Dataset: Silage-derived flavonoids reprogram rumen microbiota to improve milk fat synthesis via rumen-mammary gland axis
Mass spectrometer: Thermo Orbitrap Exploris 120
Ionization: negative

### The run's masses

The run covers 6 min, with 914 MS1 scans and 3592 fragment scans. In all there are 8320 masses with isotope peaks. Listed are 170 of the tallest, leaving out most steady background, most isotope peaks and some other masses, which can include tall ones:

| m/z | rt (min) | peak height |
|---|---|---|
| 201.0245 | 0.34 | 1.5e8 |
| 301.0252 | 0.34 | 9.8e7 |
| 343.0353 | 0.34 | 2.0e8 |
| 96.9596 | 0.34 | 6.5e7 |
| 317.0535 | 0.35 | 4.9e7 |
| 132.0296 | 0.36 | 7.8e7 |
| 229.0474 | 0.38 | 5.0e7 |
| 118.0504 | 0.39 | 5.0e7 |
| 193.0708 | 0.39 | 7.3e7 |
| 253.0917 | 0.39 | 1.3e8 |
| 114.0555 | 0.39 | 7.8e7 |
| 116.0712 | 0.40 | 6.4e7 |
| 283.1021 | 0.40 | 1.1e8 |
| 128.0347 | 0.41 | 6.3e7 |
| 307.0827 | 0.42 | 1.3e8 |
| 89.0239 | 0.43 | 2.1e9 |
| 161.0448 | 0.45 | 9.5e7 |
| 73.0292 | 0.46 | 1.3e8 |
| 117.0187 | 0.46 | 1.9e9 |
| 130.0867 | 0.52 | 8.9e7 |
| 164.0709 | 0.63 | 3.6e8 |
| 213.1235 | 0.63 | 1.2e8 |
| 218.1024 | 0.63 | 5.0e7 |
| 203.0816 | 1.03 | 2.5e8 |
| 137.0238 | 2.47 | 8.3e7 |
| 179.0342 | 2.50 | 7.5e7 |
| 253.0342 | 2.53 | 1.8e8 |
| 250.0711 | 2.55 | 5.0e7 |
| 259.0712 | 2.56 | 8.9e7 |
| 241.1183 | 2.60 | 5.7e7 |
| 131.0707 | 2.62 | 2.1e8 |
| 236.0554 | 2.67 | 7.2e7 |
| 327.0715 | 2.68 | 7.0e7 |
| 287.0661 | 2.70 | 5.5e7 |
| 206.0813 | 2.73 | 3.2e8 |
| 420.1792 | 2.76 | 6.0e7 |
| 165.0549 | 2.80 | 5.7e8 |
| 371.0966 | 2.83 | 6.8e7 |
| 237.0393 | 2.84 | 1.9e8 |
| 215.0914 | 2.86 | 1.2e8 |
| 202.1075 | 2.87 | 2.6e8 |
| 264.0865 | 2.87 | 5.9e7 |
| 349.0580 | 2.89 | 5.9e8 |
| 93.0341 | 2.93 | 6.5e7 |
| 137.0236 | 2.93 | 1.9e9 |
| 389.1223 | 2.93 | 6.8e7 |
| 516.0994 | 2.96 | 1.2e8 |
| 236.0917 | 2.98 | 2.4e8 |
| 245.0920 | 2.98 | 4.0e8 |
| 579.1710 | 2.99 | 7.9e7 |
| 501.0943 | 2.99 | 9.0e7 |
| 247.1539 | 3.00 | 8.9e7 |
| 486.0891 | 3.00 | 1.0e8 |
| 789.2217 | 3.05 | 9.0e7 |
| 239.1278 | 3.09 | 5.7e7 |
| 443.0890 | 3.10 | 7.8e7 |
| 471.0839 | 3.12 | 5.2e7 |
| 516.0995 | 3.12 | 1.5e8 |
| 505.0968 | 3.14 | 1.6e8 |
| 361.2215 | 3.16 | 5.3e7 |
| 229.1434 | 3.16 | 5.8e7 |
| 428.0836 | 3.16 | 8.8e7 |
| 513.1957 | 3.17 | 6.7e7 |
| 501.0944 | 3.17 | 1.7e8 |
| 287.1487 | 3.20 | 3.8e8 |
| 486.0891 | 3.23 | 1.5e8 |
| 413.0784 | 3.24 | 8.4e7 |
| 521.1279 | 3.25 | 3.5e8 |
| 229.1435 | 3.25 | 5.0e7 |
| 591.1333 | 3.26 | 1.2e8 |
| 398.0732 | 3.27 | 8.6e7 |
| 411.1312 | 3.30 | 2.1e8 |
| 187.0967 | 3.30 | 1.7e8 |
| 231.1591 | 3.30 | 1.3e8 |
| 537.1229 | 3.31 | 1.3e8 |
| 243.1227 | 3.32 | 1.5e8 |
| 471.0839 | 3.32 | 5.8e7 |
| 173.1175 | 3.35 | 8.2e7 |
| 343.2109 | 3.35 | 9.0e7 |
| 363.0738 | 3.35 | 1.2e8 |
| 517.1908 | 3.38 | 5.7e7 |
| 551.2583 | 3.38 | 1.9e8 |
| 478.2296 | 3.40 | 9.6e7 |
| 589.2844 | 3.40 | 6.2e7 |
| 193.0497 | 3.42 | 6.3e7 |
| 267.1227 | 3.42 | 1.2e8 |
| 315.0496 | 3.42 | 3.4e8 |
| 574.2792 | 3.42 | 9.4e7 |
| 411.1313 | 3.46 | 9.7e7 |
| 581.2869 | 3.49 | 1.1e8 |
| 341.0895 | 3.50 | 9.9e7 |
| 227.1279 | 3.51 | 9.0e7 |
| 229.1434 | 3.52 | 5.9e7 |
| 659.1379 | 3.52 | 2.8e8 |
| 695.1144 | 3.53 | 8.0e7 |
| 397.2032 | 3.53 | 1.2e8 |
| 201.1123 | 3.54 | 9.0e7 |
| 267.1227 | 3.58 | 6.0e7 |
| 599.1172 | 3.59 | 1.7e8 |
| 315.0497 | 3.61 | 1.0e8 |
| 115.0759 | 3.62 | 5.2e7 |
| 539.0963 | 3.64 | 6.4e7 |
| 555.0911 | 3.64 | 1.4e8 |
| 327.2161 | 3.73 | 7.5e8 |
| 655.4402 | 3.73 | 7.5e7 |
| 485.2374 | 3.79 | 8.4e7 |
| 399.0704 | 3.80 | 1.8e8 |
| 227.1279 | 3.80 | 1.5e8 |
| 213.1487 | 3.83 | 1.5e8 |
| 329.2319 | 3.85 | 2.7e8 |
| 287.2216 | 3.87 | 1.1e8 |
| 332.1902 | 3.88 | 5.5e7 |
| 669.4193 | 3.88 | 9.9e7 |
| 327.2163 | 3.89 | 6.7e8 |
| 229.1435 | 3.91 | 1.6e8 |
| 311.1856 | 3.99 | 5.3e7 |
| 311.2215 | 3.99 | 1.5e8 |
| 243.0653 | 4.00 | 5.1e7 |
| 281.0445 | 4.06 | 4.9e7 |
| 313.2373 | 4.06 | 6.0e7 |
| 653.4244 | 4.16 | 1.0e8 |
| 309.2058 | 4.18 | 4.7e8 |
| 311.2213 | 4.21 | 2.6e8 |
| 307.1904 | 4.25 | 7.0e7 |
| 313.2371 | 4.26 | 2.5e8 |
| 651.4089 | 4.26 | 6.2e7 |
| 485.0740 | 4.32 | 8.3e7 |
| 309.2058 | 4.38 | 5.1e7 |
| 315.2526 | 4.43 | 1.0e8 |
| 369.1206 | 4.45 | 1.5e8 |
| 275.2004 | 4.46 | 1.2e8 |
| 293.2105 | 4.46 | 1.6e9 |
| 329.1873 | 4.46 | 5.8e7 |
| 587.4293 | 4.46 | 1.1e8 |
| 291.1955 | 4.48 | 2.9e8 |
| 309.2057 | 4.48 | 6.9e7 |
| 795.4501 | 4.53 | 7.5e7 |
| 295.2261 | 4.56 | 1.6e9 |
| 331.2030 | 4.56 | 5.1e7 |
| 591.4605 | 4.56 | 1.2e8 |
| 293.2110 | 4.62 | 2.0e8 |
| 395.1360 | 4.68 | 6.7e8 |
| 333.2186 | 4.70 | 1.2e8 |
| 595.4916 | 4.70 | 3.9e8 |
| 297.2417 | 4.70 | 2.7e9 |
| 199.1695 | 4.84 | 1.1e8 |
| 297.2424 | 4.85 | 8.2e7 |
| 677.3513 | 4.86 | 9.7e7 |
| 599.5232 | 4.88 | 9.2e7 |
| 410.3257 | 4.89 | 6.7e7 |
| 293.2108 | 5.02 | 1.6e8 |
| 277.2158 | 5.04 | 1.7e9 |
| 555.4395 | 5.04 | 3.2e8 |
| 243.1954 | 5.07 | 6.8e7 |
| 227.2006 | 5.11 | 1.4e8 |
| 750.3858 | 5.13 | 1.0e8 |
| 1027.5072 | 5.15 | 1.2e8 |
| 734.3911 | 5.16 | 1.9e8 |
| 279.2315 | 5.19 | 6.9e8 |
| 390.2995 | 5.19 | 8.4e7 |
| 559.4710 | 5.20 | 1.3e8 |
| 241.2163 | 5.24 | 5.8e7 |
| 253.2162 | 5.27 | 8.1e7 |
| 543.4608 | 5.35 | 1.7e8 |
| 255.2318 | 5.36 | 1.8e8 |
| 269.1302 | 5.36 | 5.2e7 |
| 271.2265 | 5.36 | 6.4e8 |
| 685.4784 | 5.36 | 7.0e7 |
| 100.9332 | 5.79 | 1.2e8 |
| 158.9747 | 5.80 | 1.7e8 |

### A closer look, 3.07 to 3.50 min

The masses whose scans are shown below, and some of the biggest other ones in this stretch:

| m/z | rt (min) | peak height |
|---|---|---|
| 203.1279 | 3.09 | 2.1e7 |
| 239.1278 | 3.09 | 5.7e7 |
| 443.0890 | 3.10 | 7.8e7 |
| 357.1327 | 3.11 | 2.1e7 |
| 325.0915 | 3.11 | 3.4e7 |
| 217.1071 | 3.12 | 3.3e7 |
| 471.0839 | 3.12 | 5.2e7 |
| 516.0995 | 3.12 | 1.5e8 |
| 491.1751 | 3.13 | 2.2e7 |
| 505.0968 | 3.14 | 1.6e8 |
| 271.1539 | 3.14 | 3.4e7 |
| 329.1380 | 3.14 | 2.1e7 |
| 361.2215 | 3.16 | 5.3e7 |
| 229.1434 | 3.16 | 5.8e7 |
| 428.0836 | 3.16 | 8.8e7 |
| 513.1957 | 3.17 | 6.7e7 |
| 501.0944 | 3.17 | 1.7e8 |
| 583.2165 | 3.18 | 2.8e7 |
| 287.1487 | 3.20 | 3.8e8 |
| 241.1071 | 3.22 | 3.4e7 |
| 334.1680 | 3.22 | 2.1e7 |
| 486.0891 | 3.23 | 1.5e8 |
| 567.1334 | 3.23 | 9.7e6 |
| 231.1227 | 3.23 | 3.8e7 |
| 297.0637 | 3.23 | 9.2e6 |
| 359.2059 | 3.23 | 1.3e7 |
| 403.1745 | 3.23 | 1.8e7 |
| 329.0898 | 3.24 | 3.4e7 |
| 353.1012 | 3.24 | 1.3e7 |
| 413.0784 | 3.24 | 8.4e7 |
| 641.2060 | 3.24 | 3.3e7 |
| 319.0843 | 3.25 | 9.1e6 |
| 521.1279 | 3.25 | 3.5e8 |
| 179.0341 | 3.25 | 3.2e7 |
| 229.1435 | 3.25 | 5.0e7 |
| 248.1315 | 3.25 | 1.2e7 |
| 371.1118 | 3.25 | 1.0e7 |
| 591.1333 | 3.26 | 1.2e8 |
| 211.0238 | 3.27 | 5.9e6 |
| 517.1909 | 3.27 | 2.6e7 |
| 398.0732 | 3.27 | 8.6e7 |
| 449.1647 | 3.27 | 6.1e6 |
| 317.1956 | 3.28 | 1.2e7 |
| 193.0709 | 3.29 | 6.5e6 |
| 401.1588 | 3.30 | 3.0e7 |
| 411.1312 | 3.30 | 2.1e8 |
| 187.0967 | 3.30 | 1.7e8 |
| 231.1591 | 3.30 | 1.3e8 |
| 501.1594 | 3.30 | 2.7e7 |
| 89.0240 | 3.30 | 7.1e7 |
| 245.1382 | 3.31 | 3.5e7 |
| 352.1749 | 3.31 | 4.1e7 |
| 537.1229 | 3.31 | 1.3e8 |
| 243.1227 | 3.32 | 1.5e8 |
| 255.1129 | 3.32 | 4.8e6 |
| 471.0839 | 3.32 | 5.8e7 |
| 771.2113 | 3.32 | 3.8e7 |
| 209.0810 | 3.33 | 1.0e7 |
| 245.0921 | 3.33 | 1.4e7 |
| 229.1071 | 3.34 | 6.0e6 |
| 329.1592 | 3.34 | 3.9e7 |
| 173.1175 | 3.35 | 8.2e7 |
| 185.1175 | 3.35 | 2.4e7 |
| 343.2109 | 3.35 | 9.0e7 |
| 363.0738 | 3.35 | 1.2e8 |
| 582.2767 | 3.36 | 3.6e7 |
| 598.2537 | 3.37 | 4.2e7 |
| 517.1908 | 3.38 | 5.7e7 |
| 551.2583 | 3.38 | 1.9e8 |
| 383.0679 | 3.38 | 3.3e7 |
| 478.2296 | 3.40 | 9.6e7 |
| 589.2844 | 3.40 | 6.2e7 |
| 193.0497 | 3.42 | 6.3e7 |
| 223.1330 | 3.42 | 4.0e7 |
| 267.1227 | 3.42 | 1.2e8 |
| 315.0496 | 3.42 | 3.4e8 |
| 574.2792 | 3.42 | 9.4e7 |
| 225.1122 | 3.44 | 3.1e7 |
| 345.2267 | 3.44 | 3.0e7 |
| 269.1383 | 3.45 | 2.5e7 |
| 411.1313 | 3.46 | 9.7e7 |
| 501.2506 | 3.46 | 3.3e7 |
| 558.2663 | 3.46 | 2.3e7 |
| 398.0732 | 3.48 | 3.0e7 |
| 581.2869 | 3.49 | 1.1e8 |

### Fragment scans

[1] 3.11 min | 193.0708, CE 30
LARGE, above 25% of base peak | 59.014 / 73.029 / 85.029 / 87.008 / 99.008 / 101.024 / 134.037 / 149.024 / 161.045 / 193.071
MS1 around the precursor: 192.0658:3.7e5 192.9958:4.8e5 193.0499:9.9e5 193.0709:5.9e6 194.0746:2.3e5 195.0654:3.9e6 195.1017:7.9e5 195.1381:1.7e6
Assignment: Losses from the precursor: CH4O to 161.045. [M-H]- of C7H14O6; probably Quebrachitol, COC1C(O)C(O)C(O)C(O)C1O or a near isomer. Estimated probability 0.77. Class: Organooxygen compounds.

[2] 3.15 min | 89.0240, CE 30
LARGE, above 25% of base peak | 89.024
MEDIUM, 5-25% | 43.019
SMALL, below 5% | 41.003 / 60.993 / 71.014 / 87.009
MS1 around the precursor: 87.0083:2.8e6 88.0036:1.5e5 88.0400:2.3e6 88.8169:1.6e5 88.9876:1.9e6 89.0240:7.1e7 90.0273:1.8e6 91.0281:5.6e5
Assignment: Composition C3H5O3-; not identified further. Estimated probability 1.00.

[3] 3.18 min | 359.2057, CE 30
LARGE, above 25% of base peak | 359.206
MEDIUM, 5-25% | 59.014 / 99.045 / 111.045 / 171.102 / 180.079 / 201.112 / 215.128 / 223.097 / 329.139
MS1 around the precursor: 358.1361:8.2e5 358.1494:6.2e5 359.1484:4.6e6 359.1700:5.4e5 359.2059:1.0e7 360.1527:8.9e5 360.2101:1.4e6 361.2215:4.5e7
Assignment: Ion C18H31O7-, likely [M-H]- of C18H32O7; structure open. Estimated probability 0.98.

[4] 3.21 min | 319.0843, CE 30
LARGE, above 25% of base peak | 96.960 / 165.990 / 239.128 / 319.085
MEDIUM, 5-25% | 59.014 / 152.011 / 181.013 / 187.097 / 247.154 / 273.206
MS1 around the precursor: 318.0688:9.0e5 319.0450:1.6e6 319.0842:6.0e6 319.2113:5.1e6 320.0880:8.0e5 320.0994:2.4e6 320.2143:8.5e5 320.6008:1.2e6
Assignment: Ion C13H19O7S-, likely [M-H]- of C13H20O7S; structure open. Estimated probability 0.94.

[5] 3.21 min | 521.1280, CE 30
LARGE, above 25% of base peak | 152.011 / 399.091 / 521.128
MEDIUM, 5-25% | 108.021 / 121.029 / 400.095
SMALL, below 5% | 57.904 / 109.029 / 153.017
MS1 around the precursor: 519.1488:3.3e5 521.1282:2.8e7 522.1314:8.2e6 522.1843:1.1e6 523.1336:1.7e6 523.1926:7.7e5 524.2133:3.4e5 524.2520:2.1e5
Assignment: Composition C24H25O13-; not identified further. Estimated probability 0.99.

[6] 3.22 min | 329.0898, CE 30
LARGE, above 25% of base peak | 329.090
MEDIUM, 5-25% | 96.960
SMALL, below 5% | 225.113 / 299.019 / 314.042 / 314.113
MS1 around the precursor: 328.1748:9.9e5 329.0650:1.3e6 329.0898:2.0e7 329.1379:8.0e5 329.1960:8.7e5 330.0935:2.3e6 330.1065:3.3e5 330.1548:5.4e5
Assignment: Composition C11H21O9S-; not identified further. Another ion of the same compound would help confirm this. Estimated probability 0.95.

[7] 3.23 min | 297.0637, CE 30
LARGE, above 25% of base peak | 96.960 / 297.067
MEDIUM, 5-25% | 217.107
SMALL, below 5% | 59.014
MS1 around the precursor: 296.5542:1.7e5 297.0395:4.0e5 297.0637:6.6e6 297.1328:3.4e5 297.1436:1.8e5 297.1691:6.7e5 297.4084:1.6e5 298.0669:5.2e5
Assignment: Ion C10H17O8S-, likely [M-H]- of C10H18O8S; structure open. Estimated probability 1.00.

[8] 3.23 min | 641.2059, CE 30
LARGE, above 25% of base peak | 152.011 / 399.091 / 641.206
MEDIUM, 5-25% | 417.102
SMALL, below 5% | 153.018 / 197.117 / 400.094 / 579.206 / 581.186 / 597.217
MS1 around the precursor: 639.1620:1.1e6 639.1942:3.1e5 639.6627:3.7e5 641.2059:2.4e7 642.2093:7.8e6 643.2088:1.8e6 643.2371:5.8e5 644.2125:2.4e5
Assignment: Composition C29H37O16-; not identified further. Estimated probability 0.99.

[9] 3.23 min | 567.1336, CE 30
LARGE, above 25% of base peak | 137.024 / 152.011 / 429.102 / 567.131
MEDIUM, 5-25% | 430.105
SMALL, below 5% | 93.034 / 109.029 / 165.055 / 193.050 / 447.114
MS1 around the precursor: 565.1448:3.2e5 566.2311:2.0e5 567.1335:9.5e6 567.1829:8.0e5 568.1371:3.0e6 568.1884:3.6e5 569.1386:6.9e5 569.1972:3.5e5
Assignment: Composition C25H27O15-; not identified further. Estimated probability 1.00.

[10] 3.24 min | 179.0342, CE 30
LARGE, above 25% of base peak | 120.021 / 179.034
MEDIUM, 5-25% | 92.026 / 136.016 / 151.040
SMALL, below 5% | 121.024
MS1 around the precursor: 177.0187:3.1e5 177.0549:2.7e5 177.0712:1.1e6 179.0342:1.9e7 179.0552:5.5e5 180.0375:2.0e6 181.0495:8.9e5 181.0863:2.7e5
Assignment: Composition C9H7O4-; not identified further. Estimated probability 1.00.

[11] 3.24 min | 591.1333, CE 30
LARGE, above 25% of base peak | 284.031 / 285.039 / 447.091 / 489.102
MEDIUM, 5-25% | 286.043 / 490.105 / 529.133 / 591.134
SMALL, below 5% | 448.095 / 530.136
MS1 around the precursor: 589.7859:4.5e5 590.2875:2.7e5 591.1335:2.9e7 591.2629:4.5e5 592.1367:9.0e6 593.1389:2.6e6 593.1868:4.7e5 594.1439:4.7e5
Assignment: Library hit: CC(O)(CC(=O)O)CC(=O)OCC1OC(Oc2c(-c3ccc(O)cc3)oc3cc(O)cc(O)c3c2=O)C(O)C(O)C1O; C27H28O15; [M-H]-. No standard was run, so an isomer is possible. Belongs to Lipids and lipid-like molecules > Saccharolipids.

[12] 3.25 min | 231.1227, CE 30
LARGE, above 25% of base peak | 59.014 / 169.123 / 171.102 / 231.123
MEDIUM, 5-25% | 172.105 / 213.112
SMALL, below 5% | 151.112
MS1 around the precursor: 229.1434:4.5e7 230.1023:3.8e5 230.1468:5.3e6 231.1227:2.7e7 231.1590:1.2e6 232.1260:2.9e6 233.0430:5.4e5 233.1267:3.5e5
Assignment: Composition C11H19O5-; not identified further. Estimated probability 1.00. Class: Hydroxy acids and derivatives.

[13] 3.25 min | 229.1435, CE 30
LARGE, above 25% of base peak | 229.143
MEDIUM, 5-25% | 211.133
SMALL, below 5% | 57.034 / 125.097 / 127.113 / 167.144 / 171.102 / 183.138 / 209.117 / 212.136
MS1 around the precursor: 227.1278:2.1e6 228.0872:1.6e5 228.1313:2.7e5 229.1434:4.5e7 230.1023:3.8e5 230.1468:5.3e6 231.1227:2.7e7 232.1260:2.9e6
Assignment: Composition C12H21O4-; not identified further. Estimated probability 1.00.

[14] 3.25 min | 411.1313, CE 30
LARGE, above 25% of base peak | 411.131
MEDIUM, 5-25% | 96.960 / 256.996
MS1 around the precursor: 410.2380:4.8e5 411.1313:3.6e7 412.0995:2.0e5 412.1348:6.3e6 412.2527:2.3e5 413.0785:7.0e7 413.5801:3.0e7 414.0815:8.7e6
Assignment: Ion C16H27O10S-, likely [M-H]- of C16H28O10S; structure open. Estimated probability 0.79.

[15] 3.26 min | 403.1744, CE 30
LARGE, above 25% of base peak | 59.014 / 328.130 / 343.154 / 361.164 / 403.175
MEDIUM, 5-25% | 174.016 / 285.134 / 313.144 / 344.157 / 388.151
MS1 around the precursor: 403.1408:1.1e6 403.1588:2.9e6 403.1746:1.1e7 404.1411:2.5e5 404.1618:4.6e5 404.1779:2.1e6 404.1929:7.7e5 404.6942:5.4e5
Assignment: Composition C22H27O7-; not identified further. Estimated probability 1.00.

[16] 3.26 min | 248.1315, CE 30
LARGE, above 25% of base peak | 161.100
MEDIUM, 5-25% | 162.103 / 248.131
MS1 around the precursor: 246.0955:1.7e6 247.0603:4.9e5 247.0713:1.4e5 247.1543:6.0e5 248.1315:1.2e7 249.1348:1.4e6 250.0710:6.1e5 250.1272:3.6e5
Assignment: Ion C11H22NO3S-, likely [M-H]- of C11H23NO3S; structure open. Estimated probability 0.99. Class: Carboxylic acids and derivatives.
Candidates for C11H23NO3S [M-H]-, with the chance of each: 2-amino-3-(8-hydroxyoctylsulfanyl)propanoic acid, NC(CSCCCCCCCCO)C(=O)O, p=48%; CCCCCCC(O)CSCC(N)C(=O)O (in silico), p=3%; not listed, p=49%

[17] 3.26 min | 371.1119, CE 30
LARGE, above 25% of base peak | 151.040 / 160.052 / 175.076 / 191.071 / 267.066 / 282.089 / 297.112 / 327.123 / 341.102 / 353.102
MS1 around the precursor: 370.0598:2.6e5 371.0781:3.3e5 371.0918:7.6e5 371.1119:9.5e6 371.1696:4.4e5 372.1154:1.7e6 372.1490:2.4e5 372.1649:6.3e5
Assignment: Ion C20H19O7-, likely [M-H]- of C20H20O7; structure open. Estimated probability 1.00.
Candidates for C20H20O7 [M-H]-, with the chance of each: COc1cc(C=C2C(=O)OC(c3ccc(O)c(OC)c3)C2CO)ccc1O, p=15%; COc1cc(C2OC(=O)C3C(c4ccc(O)c(OC)c4)OCC23)ccc1O, p=9%; not listed, p=76%

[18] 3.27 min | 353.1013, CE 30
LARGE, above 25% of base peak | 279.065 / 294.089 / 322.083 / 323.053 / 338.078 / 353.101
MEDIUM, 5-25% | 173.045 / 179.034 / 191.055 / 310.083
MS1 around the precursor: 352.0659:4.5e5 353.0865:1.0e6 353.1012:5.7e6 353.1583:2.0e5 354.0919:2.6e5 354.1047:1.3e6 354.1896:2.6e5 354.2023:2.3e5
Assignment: Elutes with scan 17, and the two masses fit one molecule, C20H20O7, as [M-H]- there and [M-H-H2O]- here. So this ion is probably C20H17O6-.

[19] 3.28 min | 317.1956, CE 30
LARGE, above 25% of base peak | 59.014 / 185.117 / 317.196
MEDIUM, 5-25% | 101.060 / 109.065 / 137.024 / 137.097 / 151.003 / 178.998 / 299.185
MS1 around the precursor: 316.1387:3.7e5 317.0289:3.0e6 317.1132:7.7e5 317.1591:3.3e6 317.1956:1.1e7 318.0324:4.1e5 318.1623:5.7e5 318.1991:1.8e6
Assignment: Ion C16H29O6-, likely [M-H]- of C16H30O6; structure open. Estimated probability 0.87.

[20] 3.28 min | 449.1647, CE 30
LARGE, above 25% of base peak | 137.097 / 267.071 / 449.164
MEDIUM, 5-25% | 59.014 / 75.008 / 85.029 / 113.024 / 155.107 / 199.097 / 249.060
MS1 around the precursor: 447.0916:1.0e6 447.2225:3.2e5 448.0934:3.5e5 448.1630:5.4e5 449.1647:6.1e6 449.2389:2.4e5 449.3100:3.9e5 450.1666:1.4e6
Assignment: Composition C19H29O12-; not identified further. Estimated probability 1.00.

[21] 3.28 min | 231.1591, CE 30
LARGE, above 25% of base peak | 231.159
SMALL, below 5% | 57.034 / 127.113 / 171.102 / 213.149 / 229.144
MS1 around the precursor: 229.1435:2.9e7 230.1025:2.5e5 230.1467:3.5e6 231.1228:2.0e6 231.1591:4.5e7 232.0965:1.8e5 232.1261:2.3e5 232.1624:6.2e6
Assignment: Ion C12H23O4-, likely [M-H]- of C12H24O4; structure open. Estimated probability 1.00.
Candidates for C12H24O4 [M-H]-, with the chance of each: 9,10-dihydroxydodecanoic acid, CCC(O)C(O)CCCCCCCC(=O)O, p=22%; O=C(O)CCCCCCCC(O)CCCO (in silico), p=13%; 9,11-dihydroxydodecanoic acid, CC(O)CC(O)CCCCCCCC(=O)O, p=8%; not listed, p=57%

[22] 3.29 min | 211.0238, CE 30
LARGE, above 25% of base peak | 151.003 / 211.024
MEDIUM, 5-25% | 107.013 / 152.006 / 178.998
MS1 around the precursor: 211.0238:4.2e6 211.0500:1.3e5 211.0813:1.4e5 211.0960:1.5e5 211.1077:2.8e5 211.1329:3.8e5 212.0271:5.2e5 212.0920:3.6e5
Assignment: Composition C9H7O6-; not identified further. Estimated probability 1.00.

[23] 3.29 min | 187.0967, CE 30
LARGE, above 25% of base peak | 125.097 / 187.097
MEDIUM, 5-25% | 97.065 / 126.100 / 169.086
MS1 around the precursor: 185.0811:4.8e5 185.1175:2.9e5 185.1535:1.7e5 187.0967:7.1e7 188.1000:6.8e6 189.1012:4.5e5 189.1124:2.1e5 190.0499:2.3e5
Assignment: Putatively Azelaic acid (C9H16O4, [M-H]-): OC(=O)CCCCCCCC(=O)O. Class: Lipids and lipid-like molecules > Fatty Acyls.

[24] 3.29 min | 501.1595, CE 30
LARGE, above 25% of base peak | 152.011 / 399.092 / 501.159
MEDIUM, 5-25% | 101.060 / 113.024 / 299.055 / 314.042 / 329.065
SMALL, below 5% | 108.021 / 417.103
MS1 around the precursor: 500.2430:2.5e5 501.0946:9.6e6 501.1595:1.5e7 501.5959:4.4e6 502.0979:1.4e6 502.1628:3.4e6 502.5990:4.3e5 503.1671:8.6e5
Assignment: Ion C22H29O13-, likely [M-H]- of C22H30O13; structure open. Estimated probability 0.94. Class: Organooxygen compounds.
Candidates for C22H30O13 [M-H]-, with the chance of each: CCC(C)C(=O)OCC1(O)COC(OC2C(Oc3ccc(O)c(C(=O)O)c3)OCC(O)C2O)C1O (in silico), p=8%; CC(C)CC(=O)OCC1(O)COC(OC2C(Oc3ccc(O)c(C(=O)O)c3)OCC(O)C2O)C1O (in silico), p=4%; not listed, p=88%

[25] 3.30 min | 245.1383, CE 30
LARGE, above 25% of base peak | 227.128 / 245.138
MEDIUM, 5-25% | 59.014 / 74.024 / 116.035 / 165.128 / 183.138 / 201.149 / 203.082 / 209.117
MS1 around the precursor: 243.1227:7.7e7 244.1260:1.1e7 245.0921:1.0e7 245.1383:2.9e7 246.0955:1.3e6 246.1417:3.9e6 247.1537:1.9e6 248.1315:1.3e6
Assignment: Composition C12H21O5-; not identified further. Estimated probability 1.00.

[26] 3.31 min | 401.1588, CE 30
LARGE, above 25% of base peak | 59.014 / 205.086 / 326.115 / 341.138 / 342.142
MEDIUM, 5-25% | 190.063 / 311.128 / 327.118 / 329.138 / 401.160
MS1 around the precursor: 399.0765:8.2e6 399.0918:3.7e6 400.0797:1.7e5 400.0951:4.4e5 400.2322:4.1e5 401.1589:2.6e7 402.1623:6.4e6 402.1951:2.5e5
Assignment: Composition C22H25O7-; not identified further. Estimated probability 1.00.

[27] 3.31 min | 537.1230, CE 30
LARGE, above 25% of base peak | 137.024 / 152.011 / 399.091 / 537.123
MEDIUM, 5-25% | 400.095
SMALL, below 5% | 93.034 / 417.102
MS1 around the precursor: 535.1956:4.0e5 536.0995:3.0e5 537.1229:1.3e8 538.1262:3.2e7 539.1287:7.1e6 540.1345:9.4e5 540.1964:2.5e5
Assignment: Composition C24H25O14-; not identified further. Estimated probability 0.99.

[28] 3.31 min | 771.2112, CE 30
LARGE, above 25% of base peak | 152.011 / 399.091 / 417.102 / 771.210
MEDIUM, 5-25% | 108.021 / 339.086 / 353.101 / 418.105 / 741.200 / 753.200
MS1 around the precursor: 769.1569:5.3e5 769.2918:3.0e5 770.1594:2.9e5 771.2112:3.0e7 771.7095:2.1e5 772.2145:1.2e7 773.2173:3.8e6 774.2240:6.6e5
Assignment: Ion C37H39O18-, likely [M-H]- of C37H40O18; structure open. Estimated probability 0.96.
Candidates for C37H40O18 [M-H]-, with the chance of each: COc1cc(C2Oc3c(OC)cc(C=CC(=O)OCC4(O)COC(OC5C(Oc6ccc(O)c(C(=O)O)c6)OCC(O)C5O)C4O)cc3C2CO)ccc1O (in silico), p=19%; not listed, p=81%

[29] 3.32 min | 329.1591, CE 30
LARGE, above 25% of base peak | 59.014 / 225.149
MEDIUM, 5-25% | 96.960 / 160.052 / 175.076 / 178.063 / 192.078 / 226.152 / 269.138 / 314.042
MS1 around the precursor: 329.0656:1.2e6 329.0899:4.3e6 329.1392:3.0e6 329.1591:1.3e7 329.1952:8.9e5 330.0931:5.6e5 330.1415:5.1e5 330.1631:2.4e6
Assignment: Composition C16H25O7-; not identified further. Estimated probability 1.00.

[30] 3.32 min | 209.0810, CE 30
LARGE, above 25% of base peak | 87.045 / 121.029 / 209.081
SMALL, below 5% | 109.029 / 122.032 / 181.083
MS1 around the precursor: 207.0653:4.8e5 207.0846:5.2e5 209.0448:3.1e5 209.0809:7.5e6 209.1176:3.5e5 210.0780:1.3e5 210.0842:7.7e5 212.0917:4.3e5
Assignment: Composition C11H13O4-; not identified further. Estimated probability 1.00.

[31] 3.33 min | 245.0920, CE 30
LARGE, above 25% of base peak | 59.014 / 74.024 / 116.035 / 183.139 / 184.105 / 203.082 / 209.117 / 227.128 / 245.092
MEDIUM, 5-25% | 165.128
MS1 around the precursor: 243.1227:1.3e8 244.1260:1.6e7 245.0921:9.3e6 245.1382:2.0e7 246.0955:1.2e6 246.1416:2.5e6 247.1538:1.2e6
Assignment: Losses from the precursor: C2H2O to 203.082. Composition C13H13N2O3-; not identified further. The spectrum may be mixed.

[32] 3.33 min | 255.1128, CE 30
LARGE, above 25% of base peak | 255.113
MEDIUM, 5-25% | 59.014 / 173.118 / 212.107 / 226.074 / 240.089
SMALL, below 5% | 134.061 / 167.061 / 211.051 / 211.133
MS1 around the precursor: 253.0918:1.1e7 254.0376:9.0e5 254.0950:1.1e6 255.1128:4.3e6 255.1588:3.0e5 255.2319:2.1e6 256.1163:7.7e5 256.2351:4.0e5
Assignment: Losses from the precursor: HNCO to 212.107. Best ion formula, uncertain: C15H15N2O2-. Estimated probability 0.63.

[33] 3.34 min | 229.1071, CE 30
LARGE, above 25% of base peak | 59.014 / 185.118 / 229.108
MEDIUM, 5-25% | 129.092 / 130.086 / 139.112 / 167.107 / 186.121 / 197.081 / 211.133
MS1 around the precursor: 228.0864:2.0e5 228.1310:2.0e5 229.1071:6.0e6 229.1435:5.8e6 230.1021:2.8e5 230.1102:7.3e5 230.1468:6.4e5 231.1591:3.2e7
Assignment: Composition C11H17O5-; not identified further. Estimated probability 1.00.

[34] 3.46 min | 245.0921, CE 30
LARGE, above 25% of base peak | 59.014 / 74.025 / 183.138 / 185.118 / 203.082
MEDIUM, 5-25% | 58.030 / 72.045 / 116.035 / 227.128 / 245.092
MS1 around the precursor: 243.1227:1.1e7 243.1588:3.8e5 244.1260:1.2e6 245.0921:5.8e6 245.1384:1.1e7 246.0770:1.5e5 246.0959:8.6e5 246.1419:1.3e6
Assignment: Losses from the precursor: C2H2O to 203.082. Composition C13H13N2O3-; not identified further. The spectrum may be mixed.

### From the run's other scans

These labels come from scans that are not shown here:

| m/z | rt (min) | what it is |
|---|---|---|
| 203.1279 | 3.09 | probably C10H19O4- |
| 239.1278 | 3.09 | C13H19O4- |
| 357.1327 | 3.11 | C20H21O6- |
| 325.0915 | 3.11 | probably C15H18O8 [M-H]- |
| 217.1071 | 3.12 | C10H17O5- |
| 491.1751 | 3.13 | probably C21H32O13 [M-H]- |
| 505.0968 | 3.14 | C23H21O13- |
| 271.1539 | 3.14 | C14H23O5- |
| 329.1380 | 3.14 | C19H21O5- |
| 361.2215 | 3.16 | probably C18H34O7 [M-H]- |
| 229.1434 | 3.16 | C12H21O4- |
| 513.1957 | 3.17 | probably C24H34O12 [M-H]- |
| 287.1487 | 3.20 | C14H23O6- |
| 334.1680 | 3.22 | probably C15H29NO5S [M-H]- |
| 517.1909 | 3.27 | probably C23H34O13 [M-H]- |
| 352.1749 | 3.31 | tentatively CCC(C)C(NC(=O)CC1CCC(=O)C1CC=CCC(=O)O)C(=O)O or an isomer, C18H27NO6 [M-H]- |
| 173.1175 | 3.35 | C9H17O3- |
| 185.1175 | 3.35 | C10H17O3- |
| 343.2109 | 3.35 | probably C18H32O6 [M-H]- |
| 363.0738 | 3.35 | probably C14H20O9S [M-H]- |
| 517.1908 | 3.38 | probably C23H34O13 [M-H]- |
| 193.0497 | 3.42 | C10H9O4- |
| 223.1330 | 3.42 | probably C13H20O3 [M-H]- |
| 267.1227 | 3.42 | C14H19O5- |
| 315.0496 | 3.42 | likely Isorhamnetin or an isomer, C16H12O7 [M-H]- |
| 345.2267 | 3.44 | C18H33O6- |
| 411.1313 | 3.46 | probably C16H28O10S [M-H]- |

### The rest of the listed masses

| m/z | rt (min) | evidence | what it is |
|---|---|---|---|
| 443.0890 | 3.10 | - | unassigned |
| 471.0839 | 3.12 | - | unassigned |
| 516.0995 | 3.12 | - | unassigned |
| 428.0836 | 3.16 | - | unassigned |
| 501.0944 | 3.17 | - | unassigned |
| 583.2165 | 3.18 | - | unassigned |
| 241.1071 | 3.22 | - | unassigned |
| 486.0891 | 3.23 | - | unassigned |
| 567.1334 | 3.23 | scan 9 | C25H27O15- |
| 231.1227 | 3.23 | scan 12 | C11H19O5- |
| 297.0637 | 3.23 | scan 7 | probably C10H18O8S [M-H]- |
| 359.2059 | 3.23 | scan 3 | probably C18H32O7 [M-H]- |
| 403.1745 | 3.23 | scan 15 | C22H27O7- |
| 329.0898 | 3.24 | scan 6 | probably C11H21O9S- |
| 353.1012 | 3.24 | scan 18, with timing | probably [M-H-H2O]- of the molecule that gives 371.1118 (C20H20O7) |
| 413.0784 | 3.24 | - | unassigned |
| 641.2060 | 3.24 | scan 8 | C29H37O16- |
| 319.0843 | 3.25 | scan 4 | probably C13H20O7S [M-H]- |
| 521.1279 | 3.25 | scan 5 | C24H25O13- |
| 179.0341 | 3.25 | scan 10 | C9H7O4- |
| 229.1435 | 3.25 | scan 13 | C12H21O4- |
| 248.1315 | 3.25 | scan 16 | probably C11H23NO3S [M-H]- |
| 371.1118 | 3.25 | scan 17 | probably C20H20O7 [M-H]- |
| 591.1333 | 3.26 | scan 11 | putatively CC(O)(CC(=O)O)CC(=O)OCC1OC(Oc2c(-c3ccc(O)cc3)oc3cc(O)cc(O)c3c2=O)C(O)C(O)C1O or an isomer, C27H28O15 [M-H]- |
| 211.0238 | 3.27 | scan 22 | C9H7O6- |
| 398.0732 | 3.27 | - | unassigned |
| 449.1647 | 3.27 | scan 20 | C19H29O12- |
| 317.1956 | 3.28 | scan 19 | probably C16H30O6 [M-H]- |
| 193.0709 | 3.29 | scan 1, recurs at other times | likely Quebrachitol or an isomer, C7H14O6 [M-H]- (perhaps background, or a peak's tail) |
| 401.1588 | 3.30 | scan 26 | C22H25O7- |
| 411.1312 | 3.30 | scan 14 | probably C16H28O10S [M-H]- |
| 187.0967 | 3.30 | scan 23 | putatively Azelaic acid, C9H16O4 [M-H]- |
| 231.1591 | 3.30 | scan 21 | probably C12H24O4 [M-H]- |
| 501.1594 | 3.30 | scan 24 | probably C22H30O13 [M-H]- |
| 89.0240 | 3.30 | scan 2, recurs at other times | C3H5O3- (perhaps background, or a peak's tail) |
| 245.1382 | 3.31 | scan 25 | C12H21O5- |
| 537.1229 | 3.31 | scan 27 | C24H25O14- |
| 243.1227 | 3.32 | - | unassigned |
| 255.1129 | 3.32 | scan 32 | tentatively C15H15N2O2- |
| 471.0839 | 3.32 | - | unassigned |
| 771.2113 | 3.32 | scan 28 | probably C37H40O18 [M-H]- |
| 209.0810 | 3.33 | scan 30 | C11H13O4- |
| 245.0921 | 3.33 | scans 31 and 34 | probably C13H13N2O3- (the spectrum may be mixed) |
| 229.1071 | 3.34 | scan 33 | C11H17O5- |
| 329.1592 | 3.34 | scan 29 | C16H25O7- |
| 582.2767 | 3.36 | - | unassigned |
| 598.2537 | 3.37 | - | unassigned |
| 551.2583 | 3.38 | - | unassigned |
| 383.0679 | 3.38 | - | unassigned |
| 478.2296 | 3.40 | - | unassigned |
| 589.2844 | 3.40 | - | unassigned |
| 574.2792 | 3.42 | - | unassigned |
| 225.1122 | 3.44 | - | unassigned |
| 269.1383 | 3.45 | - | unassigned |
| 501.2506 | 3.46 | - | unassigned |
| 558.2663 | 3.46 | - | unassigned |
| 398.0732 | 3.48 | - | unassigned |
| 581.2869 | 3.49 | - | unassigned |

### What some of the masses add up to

- At 3.25 min, 2 masses probably come from one molecule, C20H20O7: 371.1118 [M-H]- and 353.1012 [M-H-H2O]-.